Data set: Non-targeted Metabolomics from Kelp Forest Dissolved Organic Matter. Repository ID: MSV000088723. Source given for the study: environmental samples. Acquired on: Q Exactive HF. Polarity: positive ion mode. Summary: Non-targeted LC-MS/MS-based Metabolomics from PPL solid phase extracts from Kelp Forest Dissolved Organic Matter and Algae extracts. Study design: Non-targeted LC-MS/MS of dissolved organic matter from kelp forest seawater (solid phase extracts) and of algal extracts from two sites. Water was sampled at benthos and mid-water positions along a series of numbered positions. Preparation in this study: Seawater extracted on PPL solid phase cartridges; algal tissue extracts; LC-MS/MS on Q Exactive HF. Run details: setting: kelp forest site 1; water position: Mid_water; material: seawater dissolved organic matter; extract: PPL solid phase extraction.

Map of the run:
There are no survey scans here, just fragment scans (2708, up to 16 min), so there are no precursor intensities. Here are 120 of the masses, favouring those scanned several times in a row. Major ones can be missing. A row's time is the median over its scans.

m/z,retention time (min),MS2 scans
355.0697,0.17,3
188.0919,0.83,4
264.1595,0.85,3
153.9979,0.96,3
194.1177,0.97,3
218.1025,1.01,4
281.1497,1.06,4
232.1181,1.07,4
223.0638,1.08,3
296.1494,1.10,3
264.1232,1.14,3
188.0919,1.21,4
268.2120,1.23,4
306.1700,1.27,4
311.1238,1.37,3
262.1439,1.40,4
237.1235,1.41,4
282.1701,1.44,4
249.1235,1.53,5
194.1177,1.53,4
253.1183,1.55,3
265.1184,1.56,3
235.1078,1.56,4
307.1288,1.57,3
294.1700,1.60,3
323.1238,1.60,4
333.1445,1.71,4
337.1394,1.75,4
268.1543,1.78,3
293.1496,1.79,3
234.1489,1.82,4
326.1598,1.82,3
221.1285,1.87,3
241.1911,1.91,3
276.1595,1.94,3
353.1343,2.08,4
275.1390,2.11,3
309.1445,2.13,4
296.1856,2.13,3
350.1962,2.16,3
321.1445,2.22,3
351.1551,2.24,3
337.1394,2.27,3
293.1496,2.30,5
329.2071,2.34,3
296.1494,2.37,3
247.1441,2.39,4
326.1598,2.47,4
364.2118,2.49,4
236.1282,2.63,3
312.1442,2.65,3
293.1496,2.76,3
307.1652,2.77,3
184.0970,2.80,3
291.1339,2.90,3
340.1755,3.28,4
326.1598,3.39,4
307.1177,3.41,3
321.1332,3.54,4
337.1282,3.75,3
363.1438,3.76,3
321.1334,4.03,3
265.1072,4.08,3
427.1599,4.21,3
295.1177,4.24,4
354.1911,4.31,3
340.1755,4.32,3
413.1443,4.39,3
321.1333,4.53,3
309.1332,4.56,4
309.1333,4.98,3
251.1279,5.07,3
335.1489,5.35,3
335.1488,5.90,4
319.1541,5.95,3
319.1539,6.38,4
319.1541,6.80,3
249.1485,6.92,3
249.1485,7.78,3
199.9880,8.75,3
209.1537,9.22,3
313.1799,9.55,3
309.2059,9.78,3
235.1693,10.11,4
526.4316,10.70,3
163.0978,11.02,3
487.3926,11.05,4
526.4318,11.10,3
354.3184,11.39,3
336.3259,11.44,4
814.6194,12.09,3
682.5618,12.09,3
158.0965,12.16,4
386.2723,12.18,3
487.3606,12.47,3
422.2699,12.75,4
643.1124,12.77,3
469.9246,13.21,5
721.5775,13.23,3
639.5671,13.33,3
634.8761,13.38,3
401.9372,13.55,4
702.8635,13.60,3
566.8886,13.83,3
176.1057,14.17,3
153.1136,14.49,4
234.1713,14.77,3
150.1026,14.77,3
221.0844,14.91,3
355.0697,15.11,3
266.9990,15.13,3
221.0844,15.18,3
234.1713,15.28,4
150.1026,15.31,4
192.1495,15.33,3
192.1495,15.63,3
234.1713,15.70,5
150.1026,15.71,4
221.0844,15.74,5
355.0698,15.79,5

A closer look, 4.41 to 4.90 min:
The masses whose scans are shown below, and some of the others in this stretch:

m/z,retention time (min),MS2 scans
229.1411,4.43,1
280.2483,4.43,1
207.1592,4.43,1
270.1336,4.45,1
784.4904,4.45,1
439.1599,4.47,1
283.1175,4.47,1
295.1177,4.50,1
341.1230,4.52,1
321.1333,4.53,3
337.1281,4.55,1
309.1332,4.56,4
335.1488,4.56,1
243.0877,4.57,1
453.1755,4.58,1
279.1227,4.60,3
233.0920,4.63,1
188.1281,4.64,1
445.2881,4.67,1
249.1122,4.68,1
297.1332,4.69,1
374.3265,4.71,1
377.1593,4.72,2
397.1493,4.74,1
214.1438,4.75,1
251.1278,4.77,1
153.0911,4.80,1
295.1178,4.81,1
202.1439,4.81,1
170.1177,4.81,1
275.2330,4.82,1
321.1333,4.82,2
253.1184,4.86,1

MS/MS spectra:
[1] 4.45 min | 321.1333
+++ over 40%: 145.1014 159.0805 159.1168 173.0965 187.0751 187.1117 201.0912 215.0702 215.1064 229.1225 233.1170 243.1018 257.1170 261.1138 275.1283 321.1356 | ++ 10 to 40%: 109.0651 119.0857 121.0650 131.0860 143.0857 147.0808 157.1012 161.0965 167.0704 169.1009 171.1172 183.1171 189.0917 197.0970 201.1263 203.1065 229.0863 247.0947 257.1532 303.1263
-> C17H21O6+; most likely C17H20O6 as [M+H]+. No structure assigned.
Peak formulas, by exact mass:
- 321.1356 C17H21O6+ (precursor)
- 275.1283 C16H19O4+ (loss of CH2O2)
- 257.1170 C16H17O3+ (loss of CH2O2 + H2O)
- 243.1018 C15H15O3+ (loss of C2H6O3)
- 233.1170 C14H17O3+ (loss of C3H4O3)
- 229.1225 C15H17O2+ (loss of C2H4O4)
- 229.0863 C14H13O3+ (loss of C3H8O3)
- 215.1064 C14H15O2+
- 215.0702 C13H11O3+
- 203.1065 C13H15O2+
- 201.0912 C13H13O2+
- 197.0970 C14H13O+
- 189.0917 C12H13O2+
- 187.1117 C13H15O+
- 187.0751 C12H11O2+
- 183.1171 C14H15+
- 173.0965 C12H13O+
- 171.1172 C13H15+
- 169.1009 C13H13+
- 167.0704 C9H11O3+
- 161.0965 C11H13O+
- 159.1168 C12H15+
- 159.0805 C11H11O+
- 157.1012 C12H13+
- 147.0808 C10H11O+
- 145.1014 C11H13+
- 143.0857 C11H11+
- 131.0860 C10H11+
- 121.0650 C8H9O+
- 119.0857 C9H11+
- 109.0651 C7H9O+

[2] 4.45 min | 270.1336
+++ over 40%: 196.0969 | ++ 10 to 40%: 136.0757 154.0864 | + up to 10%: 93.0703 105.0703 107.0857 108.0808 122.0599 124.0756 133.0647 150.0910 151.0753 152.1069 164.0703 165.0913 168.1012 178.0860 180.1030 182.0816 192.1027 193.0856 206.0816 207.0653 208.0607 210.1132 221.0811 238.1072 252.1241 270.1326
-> The ion is C13H20NO5+.
Peak formulas, by exact mass:
- 270.1326 C13H20NO5+ (precursor)
- 196.0969 C10H14NO3+ (loss of C3H6O2)
- 154.0864 C8H12NO2+
- 136.0757 C8H10NO+

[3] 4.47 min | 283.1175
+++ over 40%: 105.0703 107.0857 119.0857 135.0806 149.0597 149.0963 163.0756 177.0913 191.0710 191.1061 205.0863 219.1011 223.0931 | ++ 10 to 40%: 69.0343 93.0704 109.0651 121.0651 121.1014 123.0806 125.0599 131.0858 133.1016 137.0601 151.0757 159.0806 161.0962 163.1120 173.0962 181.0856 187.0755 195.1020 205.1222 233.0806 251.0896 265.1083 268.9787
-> C14H19O6+; most likely C14H18O6 as [M+H]+. No structure assigned.
Chance of each structure for C14H18O6 [M+H]+:
- CC1CCC2C(=O)C(=O)OC3OC4(C)CCC1C32OO4, p=0.37
- CC1C(=O)OC2OC3(C)CCC4CC(=O)CC1C42OO3, p=0.05
- other, p=0.58
Peak formulas, by exact mass:
- 265.1083 C14H17O5+ (loss of H2O)
- 233.0806 C13H13O4+
- 219.1011 C13H15O3+ (loss of CH2O2 + H2O)
- 205.1222 C13H17O2+ (loss of CH2O4)
- 205.0863 C12H13O3+ (loss of C2H6O3)
- 195.1020 C11H15O3+ (loss of C3H4O3)
- 191.1061 C12H15O2+ (loss of C2H4O4)
- 191.0710 C11H11O3+ (loss of C3H8O3)
- 187.0755 C12H11O2+
- 181.0856 C10H13O3+
- 177.0913 C11H13O2+
- 173.0962 C12H13O+
- 163.1120 C11H15O+
- 163.0756 C10H11O2+
- 161.0962 C11H13O+
- 159.0806 C11H11O+
- 151.0757 C9H11O2+
- 149.0963 C10H13O+
- 149.0597 C9H9O2+
- 137.0601 C8H9O2+
- 135.0806 C9H11O+
- 133.1016 C10H13+
- 131.0858 C10H11+
- 125.0599 C7H9O2+
- 123.0806 C8H11O+
- 121.1014 C9H13+
- 121.0651 C8H9O+
- 119.0857 C9H11+
- 109.0651 C7H9O+
- 107.0857 C8H11+
- 105.0703 C8H9+
- 93.0704 C7H9+
- 69.0343 C4H5O+

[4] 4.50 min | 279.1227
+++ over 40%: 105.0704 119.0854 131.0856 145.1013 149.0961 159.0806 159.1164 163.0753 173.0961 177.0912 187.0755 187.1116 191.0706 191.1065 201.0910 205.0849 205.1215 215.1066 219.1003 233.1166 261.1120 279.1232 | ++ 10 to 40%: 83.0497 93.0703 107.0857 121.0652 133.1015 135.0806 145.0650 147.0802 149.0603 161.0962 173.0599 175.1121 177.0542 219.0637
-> The ion is C15H19O5+.
Peak formulas, by exact mass:
- 279.1232 C15H19O5+ (precursor)
- 261.1120 C15H17O4+ (loss of H2O)
- 215.1066 C14H15O2+ (loss of CH2O2 + H2O)
- 201.0910 C13H13O2+ (loss of C2H6O3)
- 191.1065 C12H15O2+ (loss of C3H4O3)
- 191.0706 C11H11O3+ (loss of C4H8O2)
- 187.1116 C13H15O+ (loss of C2H4O4)
- 187.0755 C12H11O2+ (loss of C3H8O3)
- 177.0912 C11H13O2+
- 177.0542 C10H9O3+
- 175.1121 C12H15O+
- 173.0961 C12H13O+
- 173.0599 C11H9O2+
- 163.0753 C10H11O2+
- 161.0962 C11H13O+
- 159.1164 C12H15+
- 159.0806 C11H11O+
- 149.0961 C10H13O+
- 149.0603 C9H9O2+
- 147.0802 C10H11O+
- 145.1013 C11H13+
- 145.0650 C10H9O+
- 135.0806 C9H11O+
- 133.1015 C10H13+
- 131.0856 C10H11+
- 121.0652 C8H9O+
- 119.0854 C9H11+
- 107.0857 C8H11+
- 105.0704 C8H9+
- 93.0703 C7H9+
- 83.0497 C5H7O+

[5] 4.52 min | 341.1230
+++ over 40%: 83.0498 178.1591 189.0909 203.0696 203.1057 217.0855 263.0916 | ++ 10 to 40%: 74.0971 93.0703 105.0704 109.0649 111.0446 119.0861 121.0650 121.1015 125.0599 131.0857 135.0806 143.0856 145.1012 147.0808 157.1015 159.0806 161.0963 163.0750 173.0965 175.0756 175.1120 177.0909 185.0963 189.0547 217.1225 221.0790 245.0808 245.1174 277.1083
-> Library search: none. No formula scored well. Neutral losses: CH2O2 + H2O to 277.1083. Low-mass fragments fit 145.1012 C11H13+, 143.0856 C11H11+, 135.0806 C9H11O+, 131.0857 C10H11+, 125.0599 C7H9O2+, 121.1015 C9H13+, 121.0650 C8H9O+, 119.0861 C9H11+, 111.0446 C6H7O2+, 109.0649 C7H9O+, 105.0704 C8H9+, 93.0703 C7H9+, 83.0498 C5H7O+, 74.0971 C4H12N+.

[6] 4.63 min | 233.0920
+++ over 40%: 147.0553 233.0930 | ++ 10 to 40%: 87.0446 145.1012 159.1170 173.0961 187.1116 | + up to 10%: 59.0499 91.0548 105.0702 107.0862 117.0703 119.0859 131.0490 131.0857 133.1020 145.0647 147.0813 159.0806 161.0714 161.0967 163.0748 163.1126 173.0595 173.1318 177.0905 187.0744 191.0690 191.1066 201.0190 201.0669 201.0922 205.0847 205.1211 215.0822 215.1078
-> C12H13N2O3+; most likely C12H12N2O3 as [M+H]+. No structure assigned.
Peak formulas, by exact mass:
- 233.0930 C12H13N2O3+ (precursor)
- 215.0822 C12H11N2O2+ (loss of H2O)
- 201.0669 C11H9N2O2+ (loss of CH4O)
- 177.0905 C11H13O2+ (loss of CN2O)
- 173.0595 C11H9O2+ (loss of CH4N2O)
- 163.0748 C10H11O2+ (loss of C2H2N2O)
- 161.0714 C9H9N2O+ (loss of C3H4O2)
- 159.0806 C11H11O+ (loss of CH2N2O2)
- 147.0813 C10H11O+ (loss of C2H2N2O2)
- 147.0553 C8H7N2O+ (loss of C4H6O2)
- 145.1012 C11H13+ (loss of CN2O3)
- 145.0647 C10H9O+ (loss of C2H4N2O2)
- 131.0857 C10H11+
- 131.0490 C9H7O+
- 119.0859 C9H11+
- 117.0703 C9H9+
- 105.0702 C8H9+
- 91.0548 C7H7+
- 87.0446 C4H7O2+
- 59.0499 C3H7O+

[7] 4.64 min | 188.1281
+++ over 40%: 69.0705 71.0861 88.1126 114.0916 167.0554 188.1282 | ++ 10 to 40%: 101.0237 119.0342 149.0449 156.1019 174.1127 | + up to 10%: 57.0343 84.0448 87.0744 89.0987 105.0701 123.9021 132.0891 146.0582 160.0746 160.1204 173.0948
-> C9H18NO3+; most likely C9H17NO3 as [M+H]+. No structure assigned.
Peak formulas, by exact mass:
- 188.1282 C9H18NO3+ (precursor)
- 174.1127 C8H16NO3+ (loss of CH2)
- 156.1019 C8H14NO2+ (loss of CH4O)
- 114.0916 C6H12NO+ (loss of C3H6O2)
- 105.0701 C8H9+
- 101.0237 C4H5O3+ (loss of C5H13N)
- 88.1126 C5H14N+
- 84.0448 C4H6NO+
- 71.0861 C5H11+
- 69.0705 C5H9+
- 57.0343 C3H5O+

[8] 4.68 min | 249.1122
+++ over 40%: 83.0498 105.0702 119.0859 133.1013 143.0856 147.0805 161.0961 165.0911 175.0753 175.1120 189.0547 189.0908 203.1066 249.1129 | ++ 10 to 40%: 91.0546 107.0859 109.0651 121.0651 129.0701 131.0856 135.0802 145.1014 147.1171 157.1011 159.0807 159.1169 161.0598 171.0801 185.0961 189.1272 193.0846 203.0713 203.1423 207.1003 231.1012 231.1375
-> The ion is C14H17O4+.
Peak formulas, by exact mass:
- 249.1129 C14H17O4+ (precursor)
- 231.1012 C14H15O3+ (loss of H2O)
- 203.1066 C13H15O2+ (loss of CH2O2)
- 203.0713 C12H11O3+ (loss of C2H6O)
- 189.0908 C12H13O2+ (loss of C2H4O2)
- 189.0547 C11H9O3+ (loss of C3H8O)
- 185.0961 C13H13O+ (loss of CH2O2 + H2O)
- 175.1120 C12H15O+ (loss of C2H2O3)
- 175.0753 C11H11O2+ (loss of C3H6O2)
- 171.0801 C12H11O+ (loss of C2H6O3)
- 165.0911 C10H13O2+ (loss of C4H4O2)
- 161.0961 C11H13O+ (loss of C3H4O3)
- 161.0598 C10H9O2+ (loss of C4H8O2)
- 159.1169 C12H15+ (loss of C2H2O4)
- 159.0807 C11H11O+ (loss of C3H6O3)
- 157.1011 C12H13+ (loss of C2H4O4)
- 147.1171 C11H15+
- 147.0805 C10H11O+
- 145.1014 C11H13+
- 143.0856 C11H11+
- 135.0802 C9H11O+
- 133.1013 C10H13+
- 131.0856 C10H11+
- 129.0701 C10H9+
- 121.0651 C8H9O+
- 119.0859 C9H11+
- 109.0651 C7H9O+
- 107.0859 C8H11+
- 105.0702 C8H9+
- 91.0546 C7H7+
- 83.0498 C5H7O+

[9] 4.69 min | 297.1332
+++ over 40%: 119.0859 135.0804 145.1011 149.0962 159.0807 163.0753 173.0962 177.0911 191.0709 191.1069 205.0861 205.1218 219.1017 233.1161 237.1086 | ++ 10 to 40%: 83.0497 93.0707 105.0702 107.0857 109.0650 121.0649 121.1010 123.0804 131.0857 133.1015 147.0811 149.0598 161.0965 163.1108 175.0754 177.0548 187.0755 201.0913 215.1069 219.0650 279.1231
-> C15H21O6+; most likely C15H20O6 as [M+H]+. No structure assigned.
Peak formulas, by exact mass:
- 279.1231 C15H19O5+ (loss of H2O)
- 219.1017 C13H15O3+ (loss of C2H6O3)
- 219.0650 C12H11O4+
- 215.1069 C14H15O2+
- 205.1218 C13H17O2+ (loss of C2H4O4)
- 205.0861 C12H13O3+ (loss of C3H8O3)
- 201.0913 C13H13O2+
- 191.1069 C12H15O2+
- 191.0709 C11H11O3+
- 187.0755 C12H11O2+
- 177.0911 C11H13O2+
- 177.0548 C10H9O3+
- 175.0754 C11H11O2+
- 173.0962 C12H13O+
- 163.0753 C10H11O2+
- 161.0965 C11H13O+
- 159.0807 C11H11O+
- 149.0962 C10H13O+
- 149.0598 C9H9O2+
- 147.0811 C10H11O+
- 145.1011 C11H13+
- 135.0804 C9H11O+
- 133.1015 C10H13+
- 131.0857 C10H11+
- 123.0804 C8H11O+
- 121.1010 C9H13+
- 121.0649 C8H9O+
- 119.0859 C9H11+
- 109.0650 C7H9O+
- 107.0857 C8H11+
- 105.0702 C8H9+
- 93.0707 C7H9+
- 83.0497 C5H7O+

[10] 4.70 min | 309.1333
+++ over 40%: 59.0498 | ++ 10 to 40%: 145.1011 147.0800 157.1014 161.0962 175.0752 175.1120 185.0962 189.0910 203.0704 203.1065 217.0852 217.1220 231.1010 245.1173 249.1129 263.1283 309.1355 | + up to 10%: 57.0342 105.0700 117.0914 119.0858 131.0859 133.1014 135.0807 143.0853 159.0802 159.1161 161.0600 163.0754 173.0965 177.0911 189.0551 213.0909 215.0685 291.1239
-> C16H21O6+; most likely C16H20O6 as [M+H]+. No structure assigned.
Peak formulas, by exact mass:
- 309.1355 C16H21O6+ (precursor)
- 291.1239 C16H19O5+ (loss of H2O)
- 263.1283 C15H19O4+ (loss of CH2O2)
- 249.1129 C14H17O4+ (loss of C2H4O2)
- 245.1173 C15H17O3+ (loss of CH2O2 + H2O)
- 217.1220 C14H17O2+ (loss of C2H4O4)
- 213.0909 C14H13O2+
- 203.1065 C13H15O2+
- 203.0704 C12H11O3+
- 189.0910 C12H13O2+
- 189.0551 C11H9O3+
- 185.0962 C13H13O+
- 177.0911 C11H13O2+
- 175.1120 C12H15O+
- 175.0752 C11H11O2+
- 173.0965 C12H13O+
- 163.0754 C10H11O2+
- 161.0962 C11H13O+
- 161.0600 C10H9O2+
- 159.0802 C11H11O+
- 157.1014 C12H13+
- 147.0800 C10H11O+
- 145.1011 C11H13+
- 143.0853 C11H11+
- 135.0807 C9H11O+
- 133.1014 C10H13+
- 131.0859 C10H11+
- 119.0858 C9H11+
- 117.0914 C6H13O2+
- 105.0700 C8H9+
- 59.0498 C3H7O+
- 57.0342 C3H5O+

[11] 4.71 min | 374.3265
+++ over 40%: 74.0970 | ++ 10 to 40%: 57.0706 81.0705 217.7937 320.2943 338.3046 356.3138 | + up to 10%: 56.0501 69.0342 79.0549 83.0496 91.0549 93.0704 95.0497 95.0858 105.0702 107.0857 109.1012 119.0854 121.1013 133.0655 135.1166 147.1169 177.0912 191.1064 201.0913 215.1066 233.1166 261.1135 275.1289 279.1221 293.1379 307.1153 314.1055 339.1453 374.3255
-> C21H44NO4+; most likely C21H43NO4 as [M+H]+. No structure assigned.
Peak formulas, by exact mass:
- 374.3255 C21H44NO4+ (precursor)
- 147.1169 C11H15+
- 135.1166 C10H15+
- 121.1013 C9H13+
- 119.0854 C9H11+
- 109.1012 C8H13+
- 107.0857 C8H11+
- 105.0702 C8H9+
- 95.0858 C7H11+
- 93.0704 C7H9+
- 91.0549 C7H7+
- 83.0496 C5H7O+
- 81.0705 C6H9+
- 79.0549 C6H7+
- 74.0970 C4H12N+
- 57.0706 C4H9+
- 56.0501 C3H6N+

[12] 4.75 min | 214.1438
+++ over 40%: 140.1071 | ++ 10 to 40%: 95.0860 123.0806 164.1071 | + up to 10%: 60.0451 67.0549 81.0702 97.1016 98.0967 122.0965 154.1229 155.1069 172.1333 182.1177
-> The ion is C11H20NO3+.
Peak formulas, by exact mass:
- 182.1177 C10H16NO2+ (loss of CH4O)
- 164.1071 C10H14NO+
- 140.1071 C8H14NO+ (loss of C3H6O2)
- 123.0806 C8H11O+ (loss of C3H9NO2)
- 95.0860 C7H11+

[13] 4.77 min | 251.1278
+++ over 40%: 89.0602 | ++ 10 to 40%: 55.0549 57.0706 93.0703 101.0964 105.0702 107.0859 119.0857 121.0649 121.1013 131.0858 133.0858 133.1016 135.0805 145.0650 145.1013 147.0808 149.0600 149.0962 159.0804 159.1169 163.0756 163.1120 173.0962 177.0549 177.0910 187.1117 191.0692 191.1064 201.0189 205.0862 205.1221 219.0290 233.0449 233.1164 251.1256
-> C14H19O4+; most likely C14H18O4 as [M+H]+. No structure assigned.
Chance of each structure for C14H18O4 [M+H]+:
- Penicillone A, CC1C2CCC(=O)C3C(=O)C1(C)C(=O)C(C)(O)C32, p=0.08
- CC1=C(C)C(=O)C(C(C)(C)CC(=O)O)=C(C)C1=O, p=0.06
- Cc1occ2c1C1OC(=O)C(C)C1CCC2(C)O, p=0.03
- other, p=0.83
Peak formulas, by exact mass:
- 251.1256 C14H19O4+ (precursor)
- 205.1221 C13H17O2+ (loss of CH2O2)
- 205.0862 C12H13O3+ (loss of C2H6O)
- 191.1064 C12H15O2+ (loss of C2H4O2)
- 187.1117 C13H15O+ (loss of CH2O2 + H2O)
- 177.0910 C11H13O2+ (loss of C3H6O2)
- 177.0549 C10H9O3+ (loss of C4H10O)
- 173.0962 C12H13O+ (loss of C2H6O3)
- 163.1120 C11H15O+ (loss of C3H4O3)
- 163.0756 C10H11O2+ (loss of C4H8O2)
- 159.1169 C12H15+ (loss of C2H4O4)
- 159.0804 C11H11O+ (loss of C3H8O3)
- 149.0962 C10H13O+
- 149.0600 C9H9O2+
- 147.0808 C10H11O+
- 145.1013 C11H13+
- 145.0650 C10H9O+
- 135.0805 C9H11O+
- 133.1016 C10H13+
- 131.0858 C10H11+
- 121.1013 C9H13+
- 121.0649 C8H9O+
- 119.0857 C9H11+
- 107.0859 C8H11+
- 105.0702 C8H9+
- 101.0964 C6H13O+
- 93.0703 C7H9+
- 57.0706 C4H9+
- 55.0549 C4H7+

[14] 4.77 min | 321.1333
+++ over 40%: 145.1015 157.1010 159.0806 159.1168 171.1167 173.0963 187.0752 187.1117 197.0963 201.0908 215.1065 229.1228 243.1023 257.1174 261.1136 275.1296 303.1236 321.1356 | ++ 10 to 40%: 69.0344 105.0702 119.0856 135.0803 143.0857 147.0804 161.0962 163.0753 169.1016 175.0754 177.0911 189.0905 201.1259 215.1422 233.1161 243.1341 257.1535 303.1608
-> C17H21O6+; most likely C17H20O6 as [M+H]+. No structure assigned.
Peak formulas, by exact mass:
- 321.1356 C17H21O6+ (precursor)
- 303.1236 C17H19O5+ (loss of H2O)
- 261.1136 C15H17O4+ (loss of C2H4O2)
- 257.1174 C16H17O3+ (loss of CH2O2 + H2O)
- 243.1023 C15H15O3+ (loss of C2H6O3)
- 229.1228 C15H17O2+ (loss of C2H4O4)
- 215.1065 C14H15O2+
- 201.0908 C13H13O2+
- 197.0963 C14H13O+
- 189.0905 C12H13O2+
- 187.1117 C13H15O+
- 187.0752 C12H11O2+
- 177.0911 C11H13O2+
- 175.0754 C11H11O2+
- 173.0963 C12H13O+
- 171.1167 C13H15+
- 169.1016 C13H13+
- 163.0753 C10H11O2+
- 161.0962 C11H13O+
- 159.1168 C12H15+
- 159.0806 C11H11O+
- 157.1010 C12H13+
- 147.0804 C10H11O+
- 145.1015 C11H13+
- 143.0857 C11H11+
- 135.0803 C9H11O+
- 119.0856 C9H11+
- 105.0702 C8H9+
- 69.0344 C4H5O+

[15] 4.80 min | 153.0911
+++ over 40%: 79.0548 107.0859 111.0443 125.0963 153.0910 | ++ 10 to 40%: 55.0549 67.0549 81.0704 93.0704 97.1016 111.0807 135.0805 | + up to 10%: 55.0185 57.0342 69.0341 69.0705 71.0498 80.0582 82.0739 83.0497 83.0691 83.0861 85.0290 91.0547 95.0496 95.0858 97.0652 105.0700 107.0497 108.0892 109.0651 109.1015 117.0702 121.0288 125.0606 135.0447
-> The ion is C9H13O2+. Possibly formed in the source.
Peak formulas, by exact mass:
- 153.0910 C9H13O2+ (precursor)
- 135.0805 C9H11O+ (loss of H2O)
- 125.0963 C8H13O+ (loss of CO)
- 117.0702 C9H9+ (loss of 2 H2O)
- 111.0807 C7H11O+ (loss of C2H2O)
- 111.0443 C6H7O2+ (loss of C3H6)
- 109.0651 C7H9O+ (loss of C2H4O)
- 107.0859 C8H11+ (loss of CH2O2)
- 97.1016 C7H13+ (loss of C2O2)
- 95.0496 C6H7O+ (loss of C3H6O)
- 93.0704 C7H9+ (loss of C2H4O2)
- 91.0547 C7H7+ (loss of C2H6O2)
- 83.0861 C6H11+ (loss of C3H2O2)
- 83.0497 C5H7O+ (loss of C4H6O)
- 81.0704 C6H9+ (loss of C3H4O2)
- 79.0548 C6H7+ (loss of C3H6O2)
- 69.0705 C5H9+ (loss of C4H4O2)
- 67.0549 C5H7+ (loss of C4H6O2)
- 57.0342 C3H5O+ (loss of C6H8O)
- 55.0549 C4H7+ (loss of C5H6O2)
- 55.0185 C3H3O+ (loss of C6H10O)

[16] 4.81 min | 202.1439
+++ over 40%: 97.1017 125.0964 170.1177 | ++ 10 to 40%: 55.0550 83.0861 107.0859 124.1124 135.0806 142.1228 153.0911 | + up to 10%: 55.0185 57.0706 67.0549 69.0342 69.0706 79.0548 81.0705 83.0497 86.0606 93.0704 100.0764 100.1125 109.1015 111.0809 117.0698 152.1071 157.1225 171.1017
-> C10H20NO3+; most likely C10H19NO3 as [M+H]+. No structure assigned. Class: Fatty Acyls.
Chance of each structure for C10H19NO3 [M+H]+:
- methyl 9-amino-9-oxononanoate, COC(=O)CCCCCCCC(N)=O, p=0.42
- 10-amino-10-oxodecanoic acid, NC(=O)CCCCCCCCC(=O)O, p=0.03
- 8-amino-3,6-dimethyl-8-oxooctanoic acid, CC(CCC(C)CC(=O)O)CC(N)=O, p=0.03
- other, p=0.52
Peak formulas, by exact mass:
- 170.1177 C9H16NO2+ (loss of CH4O)
- 153.0911 C9H13O2+
- 152.1071 C9H14NO+
- 142.1228 C8H16NO+ (loss of C2H4O2)
- 135.0806 C9H11O+
- 125.0964 C8H13O+ (loss of C2H7NO2)
- 124.1124 C8H14N+ (loss of C2H6O3)
- 107.0859 C8H11+
- 97.1017 C7H13+
- 93.0704 C7H9+
- 83.0861 C6H11+
- 81.0705 C6H9+
- 79.0548 C6H7+
- 69.0342 C4H5O+
- 67.0549 C5H7+
- 55.0550 C4H7+

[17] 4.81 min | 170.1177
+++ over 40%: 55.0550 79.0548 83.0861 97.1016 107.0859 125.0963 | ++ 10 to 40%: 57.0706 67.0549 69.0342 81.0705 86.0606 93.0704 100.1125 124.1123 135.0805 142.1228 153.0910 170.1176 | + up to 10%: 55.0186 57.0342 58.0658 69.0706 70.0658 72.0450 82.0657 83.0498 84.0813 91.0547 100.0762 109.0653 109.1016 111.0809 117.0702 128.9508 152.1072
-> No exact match. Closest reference: Azelaic acid, O=C(O)CCCCCCCC(=O)O ([M+H-H2O]+ 171.1016), shifted by -0.9840 (+HN -O). Ion formula C9H16NO2+. The scaffold is a hypothesis.
Peak formulas, by exact mass:
- 170.1176 C9H16NO2+ (precursor)
- 135.0805 C9H11O+ (loss of H2O + NH3)
- 125.0963 C8H13O+ (loss of CH3NO)
- 124.1123 C8H14N+ (loss of CH2O2)
- 111.0809 C7H11O+ (loss of C2H5NO)
- 107.0859 C8H11+ (loss of CH5NO2)
- 100.1125 C6H14N+ (loss of C3H2O2)
- 97.1016 C7H13+ (loss of C2H3NO2)
- 93.0704 C7H9+ (loss of C2H7NO2)
- 91.0547 C7H7+
- 86.0606 C4H8NO+ (loss of C5H8O)
- 83.0861 C6H11+ (loss of C3H5NO2)
- 83.0498 C5H7O+ (loss of C4H9NO)
- 82.0657 C5H8N+ (loss of C4H8O2)
- 81.0705 C6H9+ (loss of C3H7NO2)
- 79.0548 C6H7+ (loss of C3H9NO2)
- 72.0450 C3H6NO+ (loss of C6H10O)
- 69.0706 C5H9+
- 69.0342 C4H5O+
- 67.0549 C5H7+
- 58.0658 C3H8N+
- 57.0342 C3H5O+
- 55.0550 C4H7+
- 55.0186 C3H3O+

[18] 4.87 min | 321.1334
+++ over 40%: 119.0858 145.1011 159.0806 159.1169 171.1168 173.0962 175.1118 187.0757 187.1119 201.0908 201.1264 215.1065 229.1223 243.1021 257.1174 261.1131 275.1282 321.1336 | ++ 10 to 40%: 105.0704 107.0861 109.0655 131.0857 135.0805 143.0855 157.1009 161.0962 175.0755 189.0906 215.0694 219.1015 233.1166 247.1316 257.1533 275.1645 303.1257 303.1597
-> C17H21O6+; most likely C17H20O6 as [M+H]+. No structure assigned.
Peak formulas, by exact mass:
- 321.1336 C17H21O6+ (precursor)
- 275.1282 C16H19O4+ (loss of CH2O2)
- 261.1131 C15H17O4+ (loss of C2H4O2)
- 257.1174 C16H17O3+ (loss of CH2O2 + H2O)
- 243.1021 C15H15O3+ (loss of C2H6O3)
- 229.1223 C15H17O2+ (loss of C2H4O4)
- 219.1015 C13H15O3+
- 215.1065 C14H15O2+
- 201.0908 C13H13O2+
- 189.0906 C12H13O2+
- 187.1119 C13H15O+
- 187.0757 C12H11O2+
- 175.1118 C12H15O+
- 175.0755 C11H11O2+
- 173.0962 C12H13O+
- 171.1168 C13H15+
- 161.0962 C11H13O+
- 159.1169 C12H15+
- 159.0806 C11H11O+
- 157.1009 C12H13+
- 145.1011 C11H13+
- 143.0855 C11H11+
- 135.0805 C9H11O+
- 131.0857 C10H11+
- 119.0858 C9H11+
- 109.0655 C7H9O+
- 107.0861 C8H11+
- 105.0704 C8H9+

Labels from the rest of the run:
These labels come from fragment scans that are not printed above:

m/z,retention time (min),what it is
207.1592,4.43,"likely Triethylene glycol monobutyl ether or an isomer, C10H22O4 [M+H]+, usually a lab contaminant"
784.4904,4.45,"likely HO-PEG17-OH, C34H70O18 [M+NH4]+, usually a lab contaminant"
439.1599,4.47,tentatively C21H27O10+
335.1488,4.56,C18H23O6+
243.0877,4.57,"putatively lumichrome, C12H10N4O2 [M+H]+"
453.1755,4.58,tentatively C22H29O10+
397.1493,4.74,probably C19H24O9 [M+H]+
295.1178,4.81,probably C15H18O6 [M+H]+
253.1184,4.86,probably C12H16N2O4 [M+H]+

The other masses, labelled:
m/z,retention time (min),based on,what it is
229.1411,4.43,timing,"probably [M+Na]+ of the molecule that gives 207.1592 (likely Triethylene glycol monobutyl ether or an isomer), usually a lab contaminant"
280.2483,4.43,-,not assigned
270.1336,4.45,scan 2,C13H20NO5+
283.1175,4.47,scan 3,probably C14H18O6 [M+H]+
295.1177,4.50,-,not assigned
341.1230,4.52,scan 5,not assigned
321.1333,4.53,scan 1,probably C17H20O6 [M+H]+
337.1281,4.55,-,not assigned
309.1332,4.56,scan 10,probably C16H20O6 [M+H]+
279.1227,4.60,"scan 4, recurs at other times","C15H19O5+ (perhaps background, or a peak's tail)"
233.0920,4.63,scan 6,probably C12H12N2O3 [M+H]+
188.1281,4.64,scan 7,probably C9H17NO3 [M+H]+
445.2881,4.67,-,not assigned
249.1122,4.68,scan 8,C14H17O4+
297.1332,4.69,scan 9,probably C15H20O6 [M+H]+
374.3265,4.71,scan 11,probably C21H43NO4 [M+H]+
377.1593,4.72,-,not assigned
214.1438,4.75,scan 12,C11H20NO3+
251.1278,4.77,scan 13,probably C14H18O4 [M+H]+
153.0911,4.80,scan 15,C9H13O2+
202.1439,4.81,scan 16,probably C10H19NO3 [M+H]+
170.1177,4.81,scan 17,C9H16NO2+
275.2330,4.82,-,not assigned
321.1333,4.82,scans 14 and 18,probably C17H20O6 [M+H]+

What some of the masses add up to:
- At 4.43 min, 2 masses probably come from one molecule, likely Triethylene glycol monobutyl ether or an isomer (C10H22O4), usually a lab contaminant: 207.1592 [M+H]+ and 229.1411 [M+Na]+.